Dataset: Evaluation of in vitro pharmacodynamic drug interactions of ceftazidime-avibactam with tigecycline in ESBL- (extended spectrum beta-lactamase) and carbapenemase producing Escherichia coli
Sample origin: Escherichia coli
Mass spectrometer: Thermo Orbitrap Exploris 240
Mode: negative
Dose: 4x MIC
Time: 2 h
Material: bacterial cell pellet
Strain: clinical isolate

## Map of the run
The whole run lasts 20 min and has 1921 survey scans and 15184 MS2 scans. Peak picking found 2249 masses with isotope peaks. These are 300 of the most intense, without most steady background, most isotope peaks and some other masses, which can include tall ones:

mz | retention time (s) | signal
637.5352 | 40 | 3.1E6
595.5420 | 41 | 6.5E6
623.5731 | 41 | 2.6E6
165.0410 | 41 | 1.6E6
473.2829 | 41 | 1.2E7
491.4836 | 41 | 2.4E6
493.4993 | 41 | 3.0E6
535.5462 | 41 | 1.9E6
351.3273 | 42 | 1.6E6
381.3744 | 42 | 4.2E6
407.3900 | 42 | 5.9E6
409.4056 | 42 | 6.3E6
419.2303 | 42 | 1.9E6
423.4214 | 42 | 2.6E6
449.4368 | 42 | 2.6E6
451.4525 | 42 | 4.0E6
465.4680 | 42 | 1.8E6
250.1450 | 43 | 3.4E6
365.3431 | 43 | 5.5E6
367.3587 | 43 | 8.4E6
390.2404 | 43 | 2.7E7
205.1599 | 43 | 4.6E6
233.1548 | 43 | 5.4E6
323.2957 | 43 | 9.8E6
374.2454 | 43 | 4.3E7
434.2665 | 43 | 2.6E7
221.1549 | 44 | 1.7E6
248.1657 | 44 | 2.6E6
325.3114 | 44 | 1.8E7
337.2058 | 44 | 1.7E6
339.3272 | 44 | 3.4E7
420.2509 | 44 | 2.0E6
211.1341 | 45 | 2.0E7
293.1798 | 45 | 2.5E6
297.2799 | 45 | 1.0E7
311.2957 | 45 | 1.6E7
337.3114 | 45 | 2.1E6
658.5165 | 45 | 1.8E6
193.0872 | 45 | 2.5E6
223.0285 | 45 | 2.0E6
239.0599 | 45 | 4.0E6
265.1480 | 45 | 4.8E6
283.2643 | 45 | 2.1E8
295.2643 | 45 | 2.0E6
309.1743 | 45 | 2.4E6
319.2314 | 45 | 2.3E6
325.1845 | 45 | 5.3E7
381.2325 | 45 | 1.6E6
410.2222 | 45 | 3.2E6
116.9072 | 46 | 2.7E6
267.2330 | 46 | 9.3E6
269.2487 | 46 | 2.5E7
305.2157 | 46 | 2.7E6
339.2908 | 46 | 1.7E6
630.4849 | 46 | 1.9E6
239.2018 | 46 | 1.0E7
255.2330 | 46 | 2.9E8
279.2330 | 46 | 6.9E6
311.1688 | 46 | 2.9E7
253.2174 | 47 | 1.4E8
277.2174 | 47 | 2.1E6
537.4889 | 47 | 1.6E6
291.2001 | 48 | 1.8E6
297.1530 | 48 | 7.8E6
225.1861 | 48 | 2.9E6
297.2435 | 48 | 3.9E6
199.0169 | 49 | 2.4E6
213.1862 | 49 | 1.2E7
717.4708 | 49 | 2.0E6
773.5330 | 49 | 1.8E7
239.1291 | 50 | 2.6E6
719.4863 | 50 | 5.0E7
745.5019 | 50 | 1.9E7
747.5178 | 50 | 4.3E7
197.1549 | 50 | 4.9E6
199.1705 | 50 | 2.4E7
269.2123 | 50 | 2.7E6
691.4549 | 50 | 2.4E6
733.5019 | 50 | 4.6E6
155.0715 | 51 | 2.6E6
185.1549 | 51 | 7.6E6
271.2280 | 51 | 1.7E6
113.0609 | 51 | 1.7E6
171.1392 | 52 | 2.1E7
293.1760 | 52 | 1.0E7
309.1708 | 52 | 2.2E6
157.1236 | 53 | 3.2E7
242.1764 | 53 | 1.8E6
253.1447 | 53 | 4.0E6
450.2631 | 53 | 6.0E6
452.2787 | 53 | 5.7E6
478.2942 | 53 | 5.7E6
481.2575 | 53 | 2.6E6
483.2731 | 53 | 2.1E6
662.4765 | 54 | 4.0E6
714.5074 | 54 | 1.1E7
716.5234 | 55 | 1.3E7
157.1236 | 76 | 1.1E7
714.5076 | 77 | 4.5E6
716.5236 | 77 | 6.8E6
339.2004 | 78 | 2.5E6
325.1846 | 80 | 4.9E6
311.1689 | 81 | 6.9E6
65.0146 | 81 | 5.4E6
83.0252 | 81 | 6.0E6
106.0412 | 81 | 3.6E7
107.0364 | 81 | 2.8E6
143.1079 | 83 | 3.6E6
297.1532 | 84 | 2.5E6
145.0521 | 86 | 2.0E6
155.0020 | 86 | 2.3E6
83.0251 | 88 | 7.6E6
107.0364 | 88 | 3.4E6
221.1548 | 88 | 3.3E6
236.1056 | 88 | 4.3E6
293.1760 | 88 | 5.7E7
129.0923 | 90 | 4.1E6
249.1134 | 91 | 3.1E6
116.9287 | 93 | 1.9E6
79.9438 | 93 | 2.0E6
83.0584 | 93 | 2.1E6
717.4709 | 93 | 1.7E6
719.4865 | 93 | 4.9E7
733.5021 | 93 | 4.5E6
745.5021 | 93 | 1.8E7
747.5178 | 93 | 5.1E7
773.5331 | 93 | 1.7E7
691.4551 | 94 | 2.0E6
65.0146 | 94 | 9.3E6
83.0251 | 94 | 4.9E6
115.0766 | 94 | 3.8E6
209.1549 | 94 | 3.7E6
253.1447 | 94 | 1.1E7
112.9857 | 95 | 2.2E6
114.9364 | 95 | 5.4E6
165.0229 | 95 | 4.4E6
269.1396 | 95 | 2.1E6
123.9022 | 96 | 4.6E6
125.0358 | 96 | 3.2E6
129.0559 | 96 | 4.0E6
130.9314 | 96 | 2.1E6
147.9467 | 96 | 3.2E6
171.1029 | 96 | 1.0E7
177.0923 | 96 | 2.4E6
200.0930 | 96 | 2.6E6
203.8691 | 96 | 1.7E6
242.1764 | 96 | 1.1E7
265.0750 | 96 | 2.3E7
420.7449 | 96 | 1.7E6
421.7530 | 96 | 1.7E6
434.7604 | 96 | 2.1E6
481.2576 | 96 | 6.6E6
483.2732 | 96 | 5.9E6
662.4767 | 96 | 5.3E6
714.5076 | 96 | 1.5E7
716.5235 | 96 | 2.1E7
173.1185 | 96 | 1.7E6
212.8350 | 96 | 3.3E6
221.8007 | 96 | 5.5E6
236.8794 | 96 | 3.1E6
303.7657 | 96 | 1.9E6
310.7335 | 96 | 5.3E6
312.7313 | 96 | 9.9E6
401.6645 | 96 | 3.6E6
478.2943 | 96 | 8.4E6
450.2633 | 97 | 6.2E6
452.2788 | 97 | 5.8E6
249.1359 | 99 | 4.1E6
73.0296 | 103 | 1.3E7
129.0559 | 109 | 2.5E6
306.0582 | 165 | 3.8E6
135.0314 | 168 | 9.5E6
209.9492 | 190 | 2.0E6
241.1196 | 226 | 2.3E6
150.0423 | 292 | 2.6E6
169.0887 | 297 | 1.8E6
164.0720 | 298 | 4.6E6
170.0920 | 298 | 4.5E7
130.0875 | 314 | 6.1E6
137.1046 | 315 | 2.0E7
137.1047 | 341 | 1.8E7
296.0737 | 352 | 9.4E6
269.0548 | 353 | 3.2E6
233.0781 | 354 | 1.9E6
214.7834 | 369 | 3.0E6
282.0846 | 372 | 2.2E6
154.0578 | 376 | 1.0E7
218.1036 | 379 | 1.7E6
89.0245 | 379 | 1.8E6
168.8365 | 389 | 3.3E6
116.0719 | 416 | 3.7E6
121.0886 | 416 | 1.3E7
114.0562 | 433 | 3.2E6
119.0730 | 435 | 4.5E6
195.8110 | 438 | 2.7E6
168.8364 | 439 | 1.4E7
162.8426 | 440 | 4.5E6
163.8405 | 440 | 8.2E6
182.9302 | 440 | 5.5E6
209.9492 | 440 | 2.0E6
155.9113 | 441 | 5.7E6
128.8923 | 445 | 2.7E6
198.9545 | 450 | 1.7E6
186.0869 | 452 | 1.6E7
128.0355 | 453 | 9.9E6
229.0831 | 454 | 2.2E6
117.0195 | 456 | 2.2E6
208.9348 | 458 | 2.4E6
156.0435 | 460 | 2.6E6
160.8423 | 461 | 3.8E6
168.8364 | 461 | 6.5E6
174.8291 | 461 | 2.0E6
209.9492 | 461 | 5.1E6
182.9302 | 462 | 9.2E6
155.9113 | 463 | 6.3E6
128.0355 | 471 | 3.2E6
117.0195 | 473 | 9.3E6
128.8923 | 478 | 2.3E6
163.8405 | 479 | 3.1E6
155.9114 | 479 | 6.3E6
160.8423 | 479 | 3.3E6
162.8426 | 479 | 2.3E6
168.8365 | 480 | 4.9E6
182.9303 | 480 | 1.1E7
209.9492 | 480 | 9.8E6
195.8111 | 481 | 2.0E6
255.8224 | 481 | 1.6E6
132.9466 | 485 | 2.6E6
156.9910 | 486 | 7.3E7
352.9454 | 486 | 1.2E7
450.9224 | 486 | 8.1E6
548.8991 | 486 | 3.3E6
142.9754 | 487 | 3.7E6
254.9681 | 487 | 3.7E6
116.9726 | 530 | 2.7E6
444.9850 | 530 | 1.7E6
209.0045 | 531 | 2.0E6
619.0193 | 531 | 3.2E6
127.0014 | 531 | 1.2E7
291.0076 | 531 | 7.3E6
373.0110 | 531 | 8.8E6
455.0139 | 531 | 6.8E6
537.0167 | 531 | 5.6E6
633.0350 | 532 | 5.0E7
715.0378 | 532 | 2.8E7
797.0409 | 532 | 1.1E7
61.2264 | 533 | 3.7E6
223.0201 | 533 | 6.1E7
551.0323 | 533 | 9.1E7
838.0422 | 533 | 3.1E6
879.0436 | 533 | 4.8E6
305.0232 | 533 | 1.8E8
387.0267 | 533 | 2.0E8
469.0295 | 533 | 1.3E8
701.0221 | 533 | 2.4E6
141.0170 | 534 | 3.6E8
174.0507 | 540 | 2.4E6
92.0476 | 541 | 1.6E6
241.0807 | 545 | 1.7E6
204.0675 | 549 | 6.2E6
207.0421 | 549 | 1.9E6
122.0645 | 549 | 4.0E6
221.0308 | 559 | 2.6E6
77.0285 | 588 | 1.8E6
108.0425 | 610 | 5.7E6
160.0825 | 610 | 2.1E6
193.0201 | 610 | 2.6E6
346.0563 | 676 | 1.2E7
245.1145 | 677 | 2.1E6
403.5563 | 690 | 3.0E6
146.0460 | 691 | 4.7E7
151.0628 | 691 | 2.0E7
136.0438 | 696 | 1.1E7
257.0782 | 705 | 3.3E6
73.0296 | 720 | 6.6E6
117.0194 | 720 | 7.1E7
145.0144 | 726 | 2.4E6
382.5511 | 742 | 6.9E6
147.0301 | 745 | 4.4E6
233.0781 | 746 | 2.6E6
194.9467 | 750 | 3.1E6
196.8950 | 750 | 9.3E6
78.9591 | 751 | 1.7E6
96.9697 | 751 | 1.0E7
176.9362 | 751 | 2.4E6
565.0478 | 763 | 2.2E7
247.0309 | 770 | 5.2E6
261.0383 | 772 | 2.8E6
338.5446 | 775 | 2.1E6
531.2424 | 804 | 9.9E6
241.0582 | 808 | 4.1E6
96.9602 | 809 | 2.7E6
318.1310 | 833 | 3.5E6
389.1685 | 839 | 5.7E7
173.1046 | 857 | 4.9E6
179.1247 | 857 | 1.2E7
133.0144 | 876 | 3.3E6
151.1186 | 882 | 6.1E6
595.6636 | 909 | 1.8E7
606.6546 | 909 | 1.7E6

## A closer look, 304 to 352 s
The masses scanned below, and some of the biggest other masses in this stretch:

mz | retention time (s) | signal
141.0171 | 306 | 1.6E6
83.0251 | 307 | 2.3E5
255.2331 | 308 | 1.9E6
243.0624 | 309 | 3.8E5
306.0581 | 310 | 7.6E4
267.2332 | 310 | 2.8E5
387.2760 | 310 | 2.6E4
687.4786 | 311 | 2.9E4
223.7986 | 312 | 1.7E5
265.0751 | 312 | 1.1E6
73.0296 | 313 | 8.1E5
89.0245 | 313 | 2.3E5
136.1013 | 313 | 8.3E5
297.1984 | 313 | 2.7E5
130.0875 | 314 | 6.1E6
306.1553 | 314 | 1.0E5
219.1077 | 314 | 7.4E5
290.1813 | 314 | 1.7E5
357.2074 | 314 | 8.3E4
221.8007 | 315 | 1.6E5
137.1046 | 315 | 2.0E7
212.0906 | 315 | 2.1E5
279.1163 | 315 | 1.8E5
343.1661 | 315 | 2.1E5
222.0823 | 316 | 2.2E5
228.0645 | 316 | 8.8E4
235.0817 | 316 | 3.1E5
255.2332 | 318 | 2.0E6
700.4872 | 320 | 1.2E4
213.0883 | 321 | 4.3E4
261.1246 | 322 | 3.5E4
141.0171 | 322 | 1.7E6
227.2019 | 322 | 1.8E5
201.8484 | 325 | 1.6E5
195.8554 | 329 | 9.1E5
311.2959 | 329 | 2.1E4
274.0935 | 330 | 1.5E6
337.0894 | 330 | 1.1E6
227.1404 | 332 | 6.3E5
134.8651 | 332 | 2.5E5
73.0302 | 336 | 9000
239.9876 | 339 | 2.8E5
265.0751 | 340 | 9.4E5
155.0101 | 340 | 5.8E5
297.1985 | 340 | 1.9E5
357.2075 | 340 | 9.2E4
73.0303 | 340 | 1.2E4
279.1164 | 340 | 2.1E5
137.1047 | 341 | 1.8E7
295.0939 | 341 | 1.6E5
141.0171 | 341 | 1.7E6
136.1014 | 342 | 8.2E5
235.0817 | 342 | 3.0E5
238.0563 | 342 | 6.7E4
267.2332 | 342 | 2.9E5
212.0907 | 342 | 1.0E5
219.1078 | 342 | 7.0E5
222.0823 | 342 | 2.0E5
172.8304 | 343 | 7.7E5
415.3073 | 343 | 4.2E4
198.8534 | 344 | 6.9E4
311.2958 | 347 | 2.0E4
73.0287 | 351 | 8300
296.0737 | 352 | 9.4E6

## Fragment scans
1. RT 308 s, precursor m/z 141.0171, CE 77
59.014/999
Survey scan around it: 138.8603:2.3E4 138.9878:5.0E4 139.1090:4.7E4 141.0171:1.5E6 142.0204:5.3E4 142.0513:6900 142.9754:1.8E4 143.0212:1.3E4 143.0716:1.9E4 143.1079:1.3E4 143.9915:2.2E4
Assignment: Tentative composition C4H6NaO4-. This ion alone may not settle the call.
Peak formulas, by exact mass: 59.014 = C2H3O2- (C2H3NaO2 lost)

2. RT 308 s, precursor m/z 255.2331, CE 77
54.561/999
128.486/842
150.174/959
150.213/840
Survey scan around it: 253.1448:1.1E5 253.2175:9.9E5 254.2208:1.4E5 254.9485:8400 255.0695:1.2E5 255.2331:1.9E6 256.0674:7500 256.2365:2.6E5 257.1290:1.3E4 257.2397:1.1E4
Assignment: Tentative composition C16H31O2-. This scan alone may not settle the call. Some main peaks are unassigned, so the spectrum may be mixed.

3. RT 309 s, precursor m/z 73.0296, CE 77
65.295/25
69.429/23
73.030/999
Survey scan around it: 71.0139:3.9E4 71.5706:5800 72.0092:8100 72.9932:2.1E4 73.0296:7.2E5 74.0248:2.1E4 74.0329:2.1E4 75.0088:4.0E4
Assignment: Ion formula C3H5O2-; adduct and structure open. This scan alone may not settle the call.

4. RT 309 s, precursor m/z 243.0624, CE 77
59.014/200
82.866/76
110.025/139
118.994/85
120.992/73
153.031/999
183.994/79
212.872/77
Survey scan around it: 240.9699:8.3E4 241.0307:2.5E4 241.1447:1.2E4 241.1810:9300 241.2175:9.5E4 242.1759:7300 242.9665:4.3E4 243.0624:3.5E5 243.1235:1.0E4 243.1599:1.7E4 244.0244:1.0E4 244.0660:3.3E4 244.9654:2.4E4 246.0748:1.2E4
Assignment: [M-H]- of C9H12N2O6, probably Pseudouridine, O=c1[nH]cc(C2OC(CO)C(O)C2O)c(=O)[nH]1.
Possible structures for C9H12N2O6 [M-H]- (probability): Pseudouridine, O=c1[nH]cc(C2OC(CO)C(O)C2O)c(=O)[nH]1: 0.77 | 5-(3,4,5-trihydroxyoxan-2-yl)-1H-pyrimidine-2,4-dione, O=c1[nH]cc(C2OCC(O)C(O)C2O)c(=O)[nH]1: 0.03 | other: 0.20
Peak formulas, by exact mass: 153.031 = C6H5N2O3- (C3H6O3 lost) | 110.025 = C5H4NO2- (C4H7NO4 lost) | 59.014 = C2H3O2- (C7H8N2O4 lost)

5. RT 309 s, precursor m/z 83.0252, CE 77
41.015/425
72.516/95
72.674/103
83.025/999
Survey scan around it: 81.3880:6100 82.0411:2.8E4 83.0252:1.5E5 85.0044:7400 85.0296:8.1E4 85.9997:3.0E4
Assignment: Ion formula C3H3N2O-; adduct and structure open. This scan alone may not settle the call.
Possible structures for C3H4N2O [M-H]- (probability): 1,3-Dihydroimidazol-2-one, O=c1[nH]cc[nH]1: 0.10 | other: 0.90

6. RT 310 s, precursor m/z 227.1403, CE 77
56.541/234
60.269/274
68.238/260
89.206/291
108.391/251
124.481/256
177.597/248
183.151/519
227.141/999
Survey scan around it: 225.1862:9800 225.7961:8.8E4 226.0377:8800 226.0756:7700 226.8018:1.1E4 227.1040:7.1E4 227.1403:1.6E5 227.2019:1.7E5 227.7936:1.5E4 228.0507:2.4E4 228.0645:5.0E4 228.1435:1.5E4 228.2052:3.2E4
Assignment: Ion formula C11H19N2O3-; adduct and structure open. This scan alone may not settle the call. The spectrum may be mixed.

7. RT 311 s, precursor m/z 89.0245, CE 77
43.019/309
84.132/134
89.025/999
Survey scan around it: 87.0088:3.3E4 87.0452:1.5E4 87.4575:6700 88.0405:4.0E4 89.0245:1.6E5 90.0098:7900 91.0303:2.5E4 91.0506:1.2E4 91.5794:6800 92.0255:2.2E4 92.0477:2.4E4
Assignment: Ion formula C3H5O3-; adduct and structure open. This scan alone may not settle the call.
Peak formulas, by exact mass: 89.025 = C3H5O3- precursor | 43.019 = C2H3O- (CH2O2 lost)

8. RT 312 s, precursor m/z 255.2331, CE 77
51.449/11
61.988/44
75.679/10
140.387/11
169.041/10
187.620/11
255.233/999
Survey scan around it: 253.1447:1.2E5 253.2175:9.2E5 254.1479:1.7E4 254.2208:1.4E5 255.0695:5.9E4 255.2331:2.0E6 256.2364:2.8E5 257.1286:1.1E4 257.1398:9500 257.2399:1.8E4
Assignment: Ion formula C16H31O2-; adduct and structure open. This scan alone may not settle the call.

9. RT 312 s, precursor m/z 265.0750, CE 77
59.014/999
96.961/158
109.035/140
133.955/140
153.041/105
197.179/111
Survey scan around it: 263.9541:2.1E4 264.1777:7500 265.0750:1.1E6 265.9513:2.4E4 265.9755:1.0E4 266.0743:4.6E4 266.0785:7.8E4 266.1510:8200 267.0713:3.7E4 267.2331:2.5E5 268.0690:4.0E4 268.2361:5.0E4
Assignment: Tentative composition C10H17O6S-.
Peak formulas, by exact mass: 153.041 = C4H9O6- (C6H8S lost) | 96.961 = HO4S- (C10H16O2 lost) | 59.014 = C2H3O2-

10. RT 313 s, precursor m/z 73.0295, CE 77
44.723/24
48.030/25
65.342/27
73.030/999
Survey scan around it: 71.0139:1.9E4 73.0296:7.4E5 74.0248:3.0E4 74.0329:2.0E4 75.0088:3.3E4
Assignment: Ion formula C3H5O2-; adduct and structure open. This scan alone may not settle the call.

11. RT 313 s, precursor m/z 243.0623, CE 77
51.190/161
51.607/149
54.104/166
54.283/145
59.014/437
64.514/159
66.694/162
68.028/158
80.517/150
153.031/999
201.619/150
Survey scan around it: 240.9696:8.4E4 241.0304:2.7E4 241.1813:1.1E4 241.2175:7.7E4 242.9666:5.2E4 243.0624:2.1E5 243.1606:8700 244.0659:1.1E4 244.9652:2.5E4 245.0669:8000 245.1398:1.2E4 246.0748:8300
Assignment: Likely Pseudouridine, O=c1[nH]cc(C2OC(CO)C(O)C2O)c(=O)[nH]1 or a close isomer (C9H12N2O6, [M-H]-).
Possible structures for C9H12N2O6 [M-H]- (probability): Pseudouridine, O=c1[nH]cc(C2OC(CO)C(O)C2O)c(=O)[nH]1: 0.48 | 5-(3,4,5-trihydroxyoxan-2-yl)-1H-pyrimidine-2,4-dione, O=c1[nH]cc(C2OCC(O)C(O)C2O)c(=O)[nH]1: 0.18 | 1-(6-methoxy-3-nitro-2-pyridinyl)propane-1,2,3-triol, COc1ccc([N+](=O)[O-])c(C(O)C(O)CO)n1: 0.05 | other: 0.29
Peak formulas, by exact mass: 153.031 = C6H5N2O3- (C3H6O3 lost) | 59.014 = C2H3O2- (C7H8N2O4 lost)

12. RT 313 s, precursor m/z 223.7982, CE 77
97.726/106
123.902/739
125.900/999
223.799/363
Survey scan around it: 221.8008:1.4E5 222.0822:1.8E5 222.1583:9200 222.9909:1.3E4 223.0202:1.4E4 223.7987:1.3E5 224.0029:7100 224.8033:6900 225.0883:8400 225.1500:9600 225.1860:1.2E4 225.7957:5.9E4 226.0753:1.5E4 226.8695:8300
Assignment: Likely inorganic or metal-containing ion. This scan alone may not settle the call.

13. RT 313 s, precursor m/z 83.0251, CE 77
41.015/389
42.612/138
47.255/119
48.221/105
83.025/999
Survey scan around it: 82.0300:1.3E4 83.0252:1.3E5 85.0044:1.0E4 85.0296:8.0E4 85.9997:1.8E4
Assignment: Ion formula C3H3N2O-; adduct and structure open. This scan alone may not settle the call.
Possible structures for C3H4N2O [M-H]- (probability): 1,3-Dihydroimidazol-2-one, O=c1[nH]cc[nH]1: 0.26 | 4H-1,3-oxazol-5-imine, N=C1CN=CO1: 0.05 | Cyanoacetamide, N#CCC(N)=O: 0.04 | other: 0.65

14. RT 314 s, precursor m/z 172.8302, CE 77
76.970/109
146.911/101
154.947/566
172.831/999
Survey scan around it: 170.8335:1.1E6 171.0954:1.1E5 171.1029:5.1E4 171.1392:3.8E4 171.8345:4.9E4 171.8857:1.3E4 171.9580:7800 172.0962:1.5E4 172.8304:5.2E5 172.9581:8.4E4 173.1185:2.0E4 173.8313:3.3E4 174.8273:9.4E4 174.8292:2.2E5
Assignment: Likely inorganic or metal-containing ion. This scan alone may not settle the call.

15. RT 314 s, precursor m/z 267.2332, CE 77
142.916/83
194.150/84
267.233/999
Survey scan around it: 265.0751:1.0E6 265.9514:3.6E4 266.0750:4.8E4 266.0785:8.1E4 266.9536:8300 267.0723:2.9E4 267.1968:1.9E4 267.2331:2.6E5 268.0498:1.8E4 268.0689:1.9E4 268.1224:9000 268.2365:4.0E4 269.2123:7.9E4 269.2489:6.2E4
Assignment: Tentative composition C17H31O2-. This scan alone may not settle the call.

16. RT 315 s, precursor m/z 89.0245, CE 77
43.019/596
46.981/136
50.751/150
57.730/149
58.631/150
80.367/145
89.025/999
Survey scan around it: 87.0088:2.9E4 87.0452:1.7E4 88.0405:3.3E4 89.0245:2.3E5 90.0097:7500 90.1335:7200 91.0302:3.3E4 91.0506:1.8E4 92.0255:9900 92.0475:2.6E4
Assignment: Ion formula C3H5O3-; adduct and structure open. This scan alone may not settle the call.

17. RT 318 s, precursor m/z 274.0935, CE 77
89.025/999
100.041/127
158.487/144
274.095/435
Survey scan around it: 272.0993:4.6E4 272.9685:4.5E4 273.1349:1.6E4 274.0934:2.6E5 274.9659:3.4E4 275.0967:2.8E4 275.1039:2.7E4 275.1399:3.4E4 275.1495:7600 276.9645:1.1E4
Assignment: Likely formula C11H17NO7 ([M-H]-, ion C11H16NO7-).
Possible structures for C11H17NO7 [M-H]- (probability): CC(O)=NC1C2OCC(O2)C(O)C1OC(C)C(=O)O: 0.22 | other: 0.78
Peak formulas, by exact mass: 274.095 = C11H16NO7- precursor | 100.041 = C4H6NO2- (C7H10O5 lost) | 89.025 = C3H5O3- (C8H11NO4 lost)

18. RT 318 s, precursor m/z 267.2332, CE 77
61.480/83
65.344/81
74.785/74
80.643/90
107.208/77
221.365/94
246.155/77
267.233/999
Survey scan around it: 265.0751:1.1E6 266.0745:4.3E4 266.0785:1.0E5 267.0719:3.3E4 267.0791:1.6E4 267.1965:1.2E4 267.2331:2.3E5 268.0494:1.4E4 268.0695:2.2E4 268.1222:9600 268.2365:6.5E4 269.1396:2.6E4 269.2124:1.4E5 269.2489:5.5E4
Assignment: Tentative composition C17H31O2-. This scan alone may not settle the call.

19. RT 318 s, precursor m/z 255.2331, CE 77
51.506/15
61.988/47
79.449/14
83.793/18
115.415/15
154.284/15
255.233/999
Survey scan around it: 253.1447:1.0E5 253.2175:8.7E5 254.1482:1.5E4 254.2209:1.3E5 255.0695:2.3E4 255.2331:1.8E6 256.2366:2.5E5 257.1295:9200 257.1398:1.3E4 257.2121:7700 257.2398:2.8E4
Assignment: Ion formula C16H31O2-; adduct and structure open. This scan alone may not settle the call.

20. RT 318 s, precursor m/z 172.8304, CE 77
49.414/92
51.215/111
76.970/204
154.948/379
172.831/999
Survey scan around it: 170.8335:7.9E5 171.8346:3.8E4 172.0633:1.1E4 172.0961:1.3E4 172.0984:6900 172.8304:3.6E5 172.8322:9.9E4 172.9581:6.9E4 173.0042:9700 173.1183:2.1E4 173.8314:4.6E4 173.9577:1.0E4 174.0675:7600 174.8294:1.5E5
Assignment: Likely inorganic or metal-containing ion. This scan alone may not settle the call.

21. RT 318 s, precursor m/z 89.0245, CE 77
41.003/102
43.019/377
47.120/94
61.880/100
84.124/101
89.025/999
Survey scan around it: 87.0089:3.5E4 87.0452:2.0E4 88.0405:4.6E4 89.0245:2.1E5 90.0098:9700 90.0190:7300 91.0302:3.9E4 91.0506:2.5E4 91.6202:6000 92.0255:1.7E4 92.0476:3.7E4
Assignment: Ion formula C3H5O3-; adduct and structure open.
Peak formulas, by exact mass: 89.025 = C3H5O3- precursor | 43.019 = C2H3O- (CH2O2 lost) | 41.003 = C2HO- (CH4O2 lost)

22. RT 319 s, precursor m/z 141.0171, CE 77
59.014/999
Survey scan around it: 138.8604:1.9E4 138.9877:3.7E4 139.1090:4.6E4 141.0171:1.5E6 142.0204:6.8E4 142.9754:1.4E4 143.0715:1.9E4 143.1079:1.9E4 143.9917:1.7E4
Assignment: Tentative composition C4H6NaO4-. This ion alone may not settle the call.
Peak formulas, by exact mass: 59.014 = C2H3O2- (C2H3NaO2 lost)

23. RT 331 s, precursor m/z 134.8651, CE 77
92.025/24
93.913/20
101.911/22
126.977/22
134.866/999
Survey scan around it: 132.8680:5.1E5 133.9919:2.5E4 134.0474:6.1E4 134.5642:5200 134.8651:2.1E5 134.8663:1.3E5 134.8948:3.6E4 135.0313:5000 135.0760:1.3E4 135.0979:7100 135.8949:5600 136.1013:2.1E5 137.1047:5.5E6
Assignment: Likely inorganic or metal-containing ion.

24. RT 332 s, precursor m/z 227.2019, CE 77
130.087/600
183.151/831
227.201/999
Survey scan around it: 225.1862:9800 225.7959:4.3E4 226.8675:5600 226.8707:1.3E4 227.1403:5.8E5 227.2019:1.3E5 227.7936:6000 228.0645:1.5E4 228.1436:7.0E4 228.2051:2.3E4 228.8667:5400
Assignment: Ion formula C14H27O2-; adduct and structure open. This scan alone may not settle the call. The spectrum may be mixed.

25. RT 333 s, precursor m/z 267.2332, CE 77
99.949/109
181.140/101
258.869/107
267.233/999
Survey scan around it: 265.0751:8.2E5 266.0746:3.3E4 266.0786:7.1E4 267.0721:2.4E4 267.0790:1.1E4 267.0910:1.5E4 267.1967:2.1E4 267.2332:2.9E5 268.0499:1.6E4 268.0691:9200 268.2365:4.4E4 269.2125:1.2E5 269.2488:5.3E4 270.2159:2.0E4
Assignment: Tentative composition C17H31O2-.

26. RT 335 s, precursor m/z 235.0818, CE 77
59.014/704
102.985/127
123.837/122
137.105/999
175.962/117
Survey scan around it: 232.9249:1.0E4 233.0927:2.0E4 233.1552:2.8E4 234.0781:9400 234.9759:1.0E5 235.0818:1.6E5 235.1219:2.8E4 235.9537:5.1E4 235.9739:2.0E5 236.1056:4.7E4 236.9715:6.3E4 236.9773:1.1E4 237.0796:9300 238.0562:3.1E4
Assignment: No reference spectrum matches. Formula: undetermined. Losses from the precursor: H3PO4 to 137.105.

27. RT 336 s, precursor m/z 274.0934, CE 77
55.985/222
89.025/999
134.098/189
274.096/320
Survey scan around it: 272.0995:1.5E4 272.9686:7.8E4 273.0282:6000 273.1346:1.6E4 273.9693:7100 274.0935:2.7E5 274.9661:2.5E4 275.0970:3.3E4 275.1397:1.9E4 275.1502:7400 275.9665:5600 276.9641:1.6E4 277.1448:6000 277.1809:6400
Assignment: Likely formula C11H17NO7 ([M-H]-, ion C11H16NO7-).
Possible structures for C11H17NO7 [M-H]- (probability): CC(O)=NC1C2OCC(O2)C(O)C1OC(C)C(=O)O: 0.48 | CC(=O)NC1C2COC(O2)C(O)C1OC(C)C(=O)O: 0.08 | C#CCOCC(=O)NC1C(O)OC(CO)C(O)C1O: 0.04 | other: 0.40
Peak formulas, by exact mass: 274.096 = C11H16NO7- precursor | 134.098 = C9H12N- (C2H4O7 lost) | 89.025 = C3H5O3- (C8H11NO4 lost)

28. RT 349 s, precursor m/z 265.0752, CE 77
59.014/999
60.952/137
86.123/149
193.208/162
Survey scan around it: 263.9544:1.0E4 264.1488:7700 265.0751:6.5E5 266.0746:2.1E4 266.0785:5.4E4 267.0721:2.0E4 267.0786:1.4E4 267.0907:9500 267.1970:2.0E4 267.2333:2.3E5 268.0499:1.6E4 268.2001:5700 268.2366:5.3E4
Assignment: Tentative composition C10H17O6S-.
Peak formulas, by exact mass: 59.014 = C2H3O2-

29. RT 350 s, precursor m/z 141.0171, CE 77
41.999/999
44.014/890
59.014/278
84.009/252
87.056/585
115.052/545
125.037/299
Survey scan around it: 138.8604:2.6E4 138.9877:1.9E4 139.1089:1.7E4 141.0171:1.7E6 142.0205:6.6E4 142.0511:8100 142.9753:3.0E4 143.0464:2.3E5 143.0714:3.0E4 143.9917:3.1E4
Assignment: Tentative composition C4H6NaO4-. This ion alone may not settle the call. Some main peaks are unassigned, so the spectrum may be mixed.

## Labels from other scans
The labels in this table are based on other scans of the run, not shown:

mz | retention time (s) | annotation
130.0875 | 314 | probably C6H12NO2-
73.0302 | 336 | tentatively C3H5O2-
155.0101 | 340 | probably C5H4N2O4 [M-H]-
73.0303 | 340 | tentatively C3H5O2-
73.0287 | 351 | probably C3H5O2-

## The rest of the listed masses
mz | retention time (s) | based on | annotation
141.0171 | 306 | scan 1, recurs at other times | tentatively C4H6NaO4- (perhaps background, or a peak's tail)
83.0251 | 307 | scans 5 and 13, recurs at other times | probably C3H3N2O- (perhaps background, or a peak's tail)
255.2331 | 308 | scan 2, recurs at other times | tentatively C16H31O2- (the spectrum may be mixed) (perhaps background, or a peak's tail)
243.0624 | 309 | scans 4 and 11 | likely Pseudouridine, C9H12N2O6 [M-H]-
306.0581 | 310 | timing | probably [M+NO3]- of the molecule that gives 243.0624 (likely Pseudouridine)
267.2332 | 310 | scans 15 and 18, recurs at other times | tentatively C17H31O2- (perhaps background, or a peak's tail)
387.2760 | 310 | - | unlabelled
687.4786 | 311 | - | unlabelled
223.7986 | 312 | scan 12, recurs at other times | probably an inorganic or metal-containing ion (perhaps background, or a peak's tail)
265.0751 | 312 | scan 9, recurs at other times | tentatively C10H17O6S- (perhaps background, or a peak's tail)
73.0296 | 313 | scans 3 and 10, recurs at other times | probably C3H5O2- (perhaps background, or a peak's tail)
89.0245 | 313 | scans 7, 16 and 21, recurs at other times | probably C3H5O3- (perhaps background, or a peak's tail)
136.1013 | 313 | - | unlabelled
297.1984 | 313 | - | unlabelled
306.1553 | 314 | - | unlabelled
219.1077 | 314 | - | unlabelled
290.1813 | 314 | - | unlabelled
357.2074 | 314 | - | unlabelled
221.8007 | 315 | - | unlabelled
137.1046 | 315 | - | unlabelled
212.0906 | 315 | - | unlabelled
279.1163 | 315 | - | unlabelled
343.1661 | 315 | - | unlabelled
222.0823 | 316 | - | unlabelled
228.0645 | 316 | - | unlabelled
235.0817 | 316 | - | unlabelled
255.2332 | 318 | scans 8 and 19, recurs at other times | probably C16H31O2- (perhaps background, or a peak's tail)
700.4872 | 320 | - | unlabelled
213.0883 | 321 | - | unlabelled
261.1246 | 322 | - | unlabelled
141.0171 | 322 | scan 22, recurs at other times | tentatively C4H6NaO4- (perhaps background, or a peak's tail)
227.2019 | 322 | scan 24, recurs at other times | probably C14H27O2- (the spectrum may be mixed) (perhaps background, or a peak's tail)
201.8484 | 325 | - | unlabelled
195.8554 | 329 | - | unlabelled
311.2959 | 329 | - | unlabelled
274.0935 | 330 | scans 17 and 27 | probably C11H17NO7 [M-H]-
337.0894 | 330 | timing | probably [M+NO3]- of the molecule that gives 274.0935 (C11H17NO7)
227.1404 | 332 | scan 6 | probably C11H19N2O3- (the spectrum may be mixed)
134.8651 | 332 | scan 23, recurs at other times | probably an inorganic or metal-containing ion (perhaps background, or a peak's tail)
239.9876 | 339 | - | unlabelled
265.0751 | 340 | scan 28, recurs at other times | tentatively C10H17O6S- (perhaps background, or a peak's tail)
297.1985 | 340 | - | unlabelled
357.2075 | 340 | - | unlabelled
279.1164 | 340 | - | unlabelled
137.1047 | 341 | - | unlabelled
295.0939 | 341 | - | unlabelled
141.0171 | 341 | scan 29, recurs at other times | tentatively C4H6NaO4- (the spectrum may be mixed) (perhaps background, or a peak's tail)
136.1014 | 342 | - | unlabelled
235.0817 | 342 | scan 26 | unlabelled
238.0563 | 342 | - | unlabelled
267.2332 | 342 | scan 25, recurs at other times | tentatively C17H31O2- (perhaps background, or a peak's tail)
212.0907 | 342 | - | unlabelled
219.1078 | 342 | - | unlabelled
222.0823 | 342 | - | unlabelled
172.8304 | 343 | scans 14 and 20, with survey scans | probably an isotope peak of 170.8335
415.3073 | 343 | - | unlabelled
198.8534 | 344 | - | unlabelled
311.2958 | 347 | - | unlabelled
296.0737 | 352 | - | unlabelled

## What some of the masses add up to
- At 309 s, 2 masses probably come from one molecule, likely Pseudouridine (C9H12N2O6): 243.0624 [M-H]- and 306.0581 [M+NO3]-.
- At 330 s, 2 masses probably come from one molecule, C11H17NO7: 274.0935 [M-H]- and 337.0894 [M+NO3]-.